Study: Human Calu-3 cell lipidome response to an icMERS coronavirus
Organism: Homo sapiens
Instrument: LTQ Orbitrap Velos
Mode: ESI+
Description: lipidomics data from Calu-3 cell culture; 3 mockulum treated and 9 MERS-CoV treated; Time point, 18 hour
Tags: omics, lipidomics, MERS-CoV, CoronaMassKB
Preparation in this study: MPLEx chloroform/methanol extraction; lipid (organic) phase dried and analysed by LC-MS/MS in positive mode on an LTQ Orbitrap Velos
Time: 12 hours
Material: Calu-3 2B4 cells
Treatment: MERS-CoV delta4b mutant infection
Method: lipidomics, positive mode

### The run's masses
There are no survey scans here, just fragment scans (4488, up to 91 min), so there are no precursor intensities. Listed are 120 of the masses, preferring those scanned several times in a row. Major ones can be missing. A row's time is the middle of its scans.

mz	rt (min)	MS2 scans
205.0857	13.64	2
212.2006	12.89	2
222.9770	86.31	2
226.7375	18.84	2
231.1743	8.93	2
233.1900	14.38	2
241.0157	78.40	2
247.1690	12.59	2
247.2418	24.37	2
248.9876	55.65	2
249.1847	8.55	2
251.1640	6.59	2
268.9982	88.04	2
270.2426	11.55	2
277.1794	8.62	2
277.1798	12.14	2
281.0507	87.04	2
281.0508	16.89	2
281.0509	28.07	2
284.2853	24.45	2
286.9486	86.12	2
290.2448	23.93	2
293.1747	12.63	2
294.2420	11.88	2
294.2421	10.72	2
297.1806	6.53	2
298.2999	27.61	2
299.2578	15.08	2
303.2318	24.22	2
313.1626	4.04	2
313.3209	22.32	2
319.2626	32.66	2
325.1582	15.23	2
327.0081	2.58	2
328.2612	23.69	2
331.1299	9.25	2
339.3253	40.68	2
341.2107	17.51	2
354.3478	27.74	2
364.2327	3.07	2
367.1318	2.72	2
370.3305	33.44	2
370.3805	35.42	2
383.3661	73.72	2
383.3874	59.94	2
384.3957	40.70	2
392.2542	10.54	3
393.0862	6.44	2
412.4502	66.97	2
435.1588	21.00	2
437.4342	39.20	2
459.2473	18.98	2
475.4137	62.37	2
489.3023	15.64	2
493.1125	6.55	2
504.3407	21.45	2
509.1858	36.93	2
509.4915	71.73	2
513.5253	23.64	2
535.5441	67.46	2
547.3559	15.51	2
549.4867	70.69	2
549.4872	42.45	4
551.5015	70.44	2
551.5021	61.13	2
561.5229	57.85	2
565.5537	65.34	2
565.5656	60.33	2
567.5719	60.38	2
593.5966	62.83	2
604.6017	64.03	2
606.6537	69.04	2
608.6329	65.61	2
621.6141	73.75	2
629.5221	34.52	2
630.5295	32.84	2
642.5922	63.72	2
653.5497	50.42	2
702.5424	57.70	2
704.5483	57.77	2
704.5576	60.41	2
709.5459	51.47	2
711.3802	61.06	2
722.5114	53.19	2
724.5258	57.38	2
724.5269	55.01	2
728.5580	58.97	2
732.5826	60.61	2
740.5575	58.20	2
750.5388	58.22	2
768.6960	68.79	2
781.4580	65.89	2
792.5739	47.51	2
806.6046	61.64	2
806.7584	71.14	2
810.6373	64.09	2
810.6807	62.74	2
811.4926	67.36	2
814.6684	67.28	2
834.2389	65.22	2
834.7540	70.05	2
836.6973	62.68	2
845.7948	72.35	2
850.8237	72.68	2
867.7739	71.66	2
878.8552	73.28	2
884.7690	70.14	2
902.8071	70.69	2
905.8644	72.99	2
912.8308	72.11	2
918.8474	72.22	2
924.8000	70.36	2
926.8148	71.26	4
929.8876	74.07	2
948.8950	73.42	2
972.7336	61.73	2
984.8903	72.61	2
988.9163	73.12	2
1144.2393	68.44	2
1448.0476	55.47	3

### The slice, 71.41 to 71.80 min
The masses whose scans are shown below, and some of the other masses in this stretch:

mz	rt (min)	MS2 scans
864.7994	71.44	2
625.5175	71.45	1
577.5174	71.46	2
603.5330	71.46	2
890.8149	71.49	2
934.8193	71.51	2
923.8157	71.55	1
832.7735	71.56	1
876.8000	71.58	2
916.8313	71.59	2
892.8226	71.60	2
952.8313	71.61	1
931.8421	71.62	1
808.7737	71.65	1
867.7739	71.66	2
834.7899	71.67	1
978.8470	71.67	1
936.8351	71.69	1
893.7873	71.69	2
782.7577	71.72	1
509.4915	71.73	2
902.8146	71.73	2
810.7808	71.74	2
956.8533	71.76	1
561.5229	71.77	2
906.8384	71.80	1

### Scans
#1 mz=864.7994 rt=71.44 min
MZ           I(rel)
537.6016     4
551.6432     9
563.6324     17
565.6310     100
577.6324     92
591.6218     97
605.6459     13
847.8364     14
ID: Best ion formula, uncertain: C54H106NO6+. This scan alone may not settle the call.

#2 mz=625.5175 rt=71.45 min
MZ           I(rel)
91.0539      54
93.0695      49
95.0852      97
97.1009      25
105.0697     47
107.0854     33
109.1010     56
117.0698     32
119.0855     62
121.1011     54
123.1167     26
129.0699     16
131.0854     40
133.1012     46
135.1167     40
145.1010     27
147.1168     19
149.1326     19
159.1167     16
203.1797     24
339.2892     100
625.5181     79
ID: Likely formula C41H70O5 ([M+H-H2O]+, ion C41H69O4+).
Peaks:
- 91.0539 C7H7+
- 93.0695 C7H9+
- 95.0852 C7H11+
- 97.1009 C7H13+
- 105.0697 C8H9+
- 107.0854 C8H11+
- 109.1010 C8H13+
- 117.0698 C9H9+
- 119.0855 C9H11+
- 121.1011 C9H13+
- 123.1167 C9H15+
- 129.0699 C10H9+
- 131.0854 C10H11+
- 133.1012 C10H13+
- 135.1167 C10H15+
- 145.1010 C11H13+
- 147.1168 C11H15+
- 149.1326 C11H17+
- 159.1167 C12H15+
- 203.1797 C15H23+
- 339.2892 C21H39O3+
- 625.5181 C41H69O4+ (precursor)

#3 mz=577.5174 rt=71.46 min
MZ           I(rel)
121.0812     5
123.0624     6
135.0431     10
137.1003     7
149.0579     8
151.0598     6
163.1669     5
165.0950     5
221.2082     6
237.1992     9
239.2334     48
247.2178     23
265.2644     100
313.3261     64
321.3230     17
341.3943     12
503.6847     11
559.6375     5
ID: Ion formula C37H69O4+; adduct and structure open. This scan alone may not settle the call.

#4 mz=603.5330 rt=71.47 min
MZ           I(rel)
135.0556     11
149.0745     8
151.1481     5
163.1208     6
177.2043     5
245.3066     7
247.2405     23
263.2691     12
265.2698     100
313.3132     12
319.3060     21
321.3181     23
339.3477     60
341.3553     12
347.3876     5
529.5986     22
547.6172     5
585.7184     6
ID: Best ion formula, uncertain: C39H71O4+. This scan alone may not settle the call.

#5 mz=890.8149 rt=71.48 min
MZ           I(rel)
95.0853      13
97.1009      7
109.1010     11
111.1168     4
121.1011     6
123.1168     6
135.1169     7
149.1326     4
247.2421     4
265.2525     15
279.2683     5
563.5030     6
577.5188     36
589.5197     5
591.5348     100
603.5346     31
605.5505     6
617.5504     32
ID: triacylglycerol; TG 53:2; C56H104O6; [M+NH4]+.
Peaks:
- 95.0853 C7H11+
- 97.1009 C7H13+
- 109.1010 C8H13+
- 111.1168 C8H15+
- 121.1011 C9H13+
- 123.1168 C9H15+
- 135.1169 C10H15+
- 149.1326 C11H17+
- 247.2421 C18H31+
- 265.2525 C18H33O+
- 279.2683 C19H35O+
- 563.5030 C36H67O4+
- 577.5188 C37H69O4+
- 589.5197 C38H69O4+
- 591.5348 C38H71O4+
- 603.5346 C39H71O4+
- 605.5505 C39H73O4+
- 617.5504 C40H73O4+

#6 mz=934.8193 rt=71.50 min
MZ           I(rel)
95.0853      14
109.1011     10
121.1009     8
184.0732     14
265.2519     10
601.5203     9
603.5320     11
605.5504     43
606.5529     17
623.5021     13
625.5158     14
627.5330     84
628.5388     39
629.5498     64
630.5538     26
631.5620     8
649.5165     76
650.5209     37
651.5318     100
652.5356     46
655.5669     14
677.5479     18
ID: Best ion formula, uncertain: C61H108NO5+.
Peaks:
- 95.0853 C7H11+
- 109.1011 C8H13+
- 121.1009 C9H13+
- 265.2519 C18H33O+
- 601.5203 C39H69O4+
- 603.5320 C39H71O4+
- 605.5504 C39H73O4+
- 623.5021 C41H67O4+
- 627.5330 C41H71O4+
- 629.5498 C41H73O4+
- 649.5165 C43H69O4+
- 651.5318 C43H71O4+
- 655.5669 C43H75O4+
- 677.5479 C45H73O4+

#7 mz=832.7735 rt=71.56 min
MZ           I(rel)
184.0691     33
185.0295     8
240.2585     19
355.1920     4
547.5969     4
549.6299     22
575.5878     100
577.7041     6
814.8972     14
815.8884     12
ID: Best ion formula, uncertain: C53H102NO5+. This scan alone may not settle the call.

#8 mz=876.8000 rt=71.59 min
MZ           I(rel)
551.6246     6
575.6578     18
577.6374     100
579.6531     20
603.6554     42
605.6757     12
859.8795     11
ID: Ion formula C55H106NO6+; adduct and structure open. This scan alone may not settle the call.

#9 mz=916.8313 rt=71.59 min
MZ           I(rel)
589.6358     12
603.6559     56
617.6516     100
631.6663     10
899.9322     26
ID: Best ion formula, uncertain: C58H110NO6+. This scan alone may not settle the call.

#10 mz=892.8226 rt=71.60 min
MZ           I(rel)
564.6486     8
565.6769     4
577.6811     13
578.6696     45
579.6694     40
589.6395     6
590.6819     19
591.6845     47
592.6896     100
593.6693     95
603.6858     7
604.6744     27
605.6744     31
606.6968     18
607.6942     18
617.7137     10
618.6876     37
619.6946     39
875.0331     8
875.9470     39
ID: Best ion formula, uncertain: C56H108NO6+. What was isolated is the M+2 isotope of that ion.

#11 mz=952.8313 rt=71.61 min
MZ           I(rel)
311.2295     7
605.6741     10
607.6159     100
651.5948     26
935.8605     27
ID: Best ion formula, uncertain: C61H110NO6+.
Peaks:
- 607.6159 C44H79+

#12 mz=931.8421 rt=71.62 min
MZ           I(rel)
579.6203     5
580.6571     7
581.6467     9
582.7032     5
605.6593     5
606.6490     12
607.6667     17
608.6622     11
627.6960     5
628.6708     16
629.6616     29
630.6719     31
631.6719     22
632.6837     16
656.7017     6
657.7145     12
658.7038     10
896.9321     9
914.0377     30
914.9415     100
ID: Best ion formula, uncertain: C58H111N2O6+. This ion alone may not settle the call.

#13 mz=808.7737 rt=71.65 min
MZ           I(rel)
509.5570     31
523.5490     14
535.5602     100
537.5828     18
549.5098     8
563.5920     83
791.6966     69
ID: Best ion formula, uncertain: C51H102NO5+. This scan alone may not settle the call. Much of the strong signal is not assigned to this ion.

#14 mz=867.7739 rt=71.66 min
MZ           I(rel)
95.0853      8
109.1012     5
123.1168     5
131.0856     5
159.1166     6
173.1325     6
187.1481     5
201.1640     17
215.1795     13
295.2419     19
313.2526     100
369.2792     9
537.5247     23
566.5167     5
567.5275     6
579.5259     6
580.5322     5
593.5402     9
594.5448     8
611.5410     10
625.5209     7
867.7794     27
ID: Low-mass fragments fit 173.1325 C13H17+, 159.1166 C12H15+, 123.1168 C9H15+, 95.0853 C7H11+. No confident formula. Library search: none.

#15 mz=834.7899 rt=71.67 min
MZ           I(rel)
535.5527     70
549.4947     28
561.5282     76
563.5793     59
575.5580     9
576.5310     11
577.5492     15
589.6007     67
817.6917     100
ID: Best ion formula, uncertain: C53H104NO5+.

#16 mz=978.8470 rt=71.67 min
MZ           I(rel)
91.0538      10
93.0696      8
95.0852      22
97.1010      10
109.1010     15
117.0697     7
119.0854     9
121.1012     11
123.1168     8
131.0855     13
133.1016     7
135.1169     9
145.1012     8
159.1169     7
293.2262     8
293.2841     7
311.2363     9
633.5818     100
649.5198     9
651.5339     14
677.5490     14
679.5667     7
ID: Lipid: TG 60:7 (C63H108O6, [M+NH4]+).
Peaks:
- 91.0538 C7H7+
- 93.0696 C7H9+
- 95.0852 C7H11+
- 97.1010 C7H13+
- 109.1010 C8H13+
- 117.0697 C9H9+
- 119.0854 C9H11+
- 121.1012 C9H13+
- 123.1168 C9H15+
- 131.0855 C10H11+
- 133.1016 C10H13+
- 135.1169 C10H15+
- 145.1012 C11H13+
- 159.1169 C12H15+
- 293.2262 C22H29+
- 293.2841 C20H37O+
- 311.2363 C22H31O+
- 633.5818 C41H77O4+
- 649.5198 C43H69O4+
- 651.5339 C43H71O4+
- 677.5490 C45H73O4+
- 679.5667 C45H75O4+

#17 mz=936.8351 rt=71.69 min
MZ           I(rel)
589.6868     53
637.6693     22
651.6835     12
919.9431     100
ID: Best ion formula, uncertain: C61H110NO5+. This scan alone may not settle the call.

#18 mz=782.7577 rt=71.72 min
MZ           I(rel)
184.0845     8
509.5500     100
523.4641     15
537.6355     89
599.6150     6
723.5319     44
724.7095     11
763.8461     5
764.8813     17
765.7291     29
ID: Best ion formula, uncertain: C49H100NO5+.

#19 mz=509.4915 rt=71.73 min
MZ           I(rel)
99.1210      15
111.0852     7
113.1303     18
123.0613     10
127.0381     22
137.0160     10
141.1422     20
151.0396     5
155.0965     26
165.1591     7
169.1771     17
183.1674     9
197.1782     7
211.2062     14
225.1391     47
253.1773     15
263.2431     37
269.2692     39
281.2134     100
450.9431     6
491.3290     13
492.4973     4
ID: Best ion formula, uncertain: C33H65O3+. This scan alone may not settle the call. Much of the strong signal is not assigned to this ion.

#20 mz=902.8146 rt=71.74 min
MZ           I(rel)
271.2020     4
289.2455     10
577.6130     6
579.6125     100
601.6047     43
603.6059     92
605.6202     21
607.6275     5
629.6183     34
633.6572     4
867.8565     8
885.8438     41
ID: Ion formula C57H108NO6+; adduct and structure open. This scan alone may not settle the call.

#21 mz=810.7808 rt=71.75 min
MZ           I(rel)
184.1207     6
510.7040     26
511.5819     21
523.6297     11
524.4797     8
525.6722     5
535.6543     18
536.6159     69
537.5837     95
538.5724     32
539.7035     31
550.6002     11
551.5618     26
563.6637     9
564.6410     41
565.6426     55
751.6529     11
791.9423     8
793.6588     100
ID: Best ion formula, uncertain: C51H102NO5+. What was isolated is the M+2 isotope of that ion.

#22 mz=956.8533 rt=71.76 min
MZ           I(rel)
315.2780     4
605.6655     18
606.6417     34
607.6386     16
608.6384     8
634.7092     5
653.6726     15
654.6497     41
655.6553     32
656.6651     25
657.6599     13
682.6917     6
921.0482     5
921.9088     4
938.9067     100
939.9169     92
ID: Best ion formula, uncertain: C61H112NO6+. What was isolated is the M+2 isotope of that ion.

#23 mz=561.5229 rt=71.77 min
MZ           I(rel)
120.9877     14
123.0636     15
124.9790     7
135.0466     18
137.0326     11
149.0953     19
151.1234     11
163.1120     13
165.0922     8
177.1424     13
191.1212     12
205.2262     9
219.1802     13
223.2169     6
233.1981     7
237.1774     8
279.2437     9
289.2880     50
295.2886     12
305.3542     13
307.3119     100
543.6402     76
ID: Low-mass fragments fit 163.1120 C11H15O+, 151.1234 C9H15N2+. No confident formula. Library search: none.

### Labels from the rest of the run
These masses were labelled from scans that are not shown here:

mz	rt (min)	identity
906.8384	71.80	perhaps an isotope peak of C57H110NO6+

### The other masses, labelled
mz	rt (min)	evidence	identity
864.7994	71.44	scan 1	tentatively C54H106NO6+
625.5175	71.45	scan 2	probably C41H70O5 [M+H-H2O]+
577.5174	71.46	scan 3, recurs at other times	probably C37H69O4+ (perhaps background, or a peak's tail)
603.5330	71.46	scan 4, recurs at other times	tentatively C39H71O4+ (perhaps background, or a peak's tail)
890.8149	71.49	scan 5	TG 53:2, C56H104O6 [M+NH4]+
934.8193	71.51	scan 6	tentatively C61H108NO5+
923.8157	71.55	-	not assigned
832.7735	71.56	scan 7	tentatively C53H102NO5+
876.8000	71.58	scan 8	probably C55H106NO6+
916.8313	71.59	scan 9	tentatively C58H110NO6+
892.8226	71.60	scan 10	perhaps an isotope peak of C56H108NO6+
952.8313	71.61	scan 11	tentatively C61H110NO6+
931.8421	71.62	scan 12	tentatively C58H111N2O6+
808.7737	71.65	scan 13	tentatively C51H102NO5+ (the spectrum may be mixed)
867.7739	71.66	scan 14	not assigned
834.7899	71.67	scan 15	tentatively C53H104NO5+
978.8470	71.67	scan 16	TG 60:7, C63H108O6 [M+NH4]+
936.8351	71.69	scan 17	tentatively C61H110NO5+
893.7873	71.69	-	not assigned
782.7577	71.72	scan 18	tentatively C49H100NO5+
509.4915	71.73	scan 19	tentatively C33H65O3+ (the spectrum may be mixed)
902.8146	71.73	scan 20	probably C57H108NO6+
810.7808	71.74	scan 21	perhaps an isotope peak of C51H102NO5+
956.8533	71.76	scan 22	perhaps an isotope peak of C61H112NO6+
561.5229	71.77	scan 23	not assigned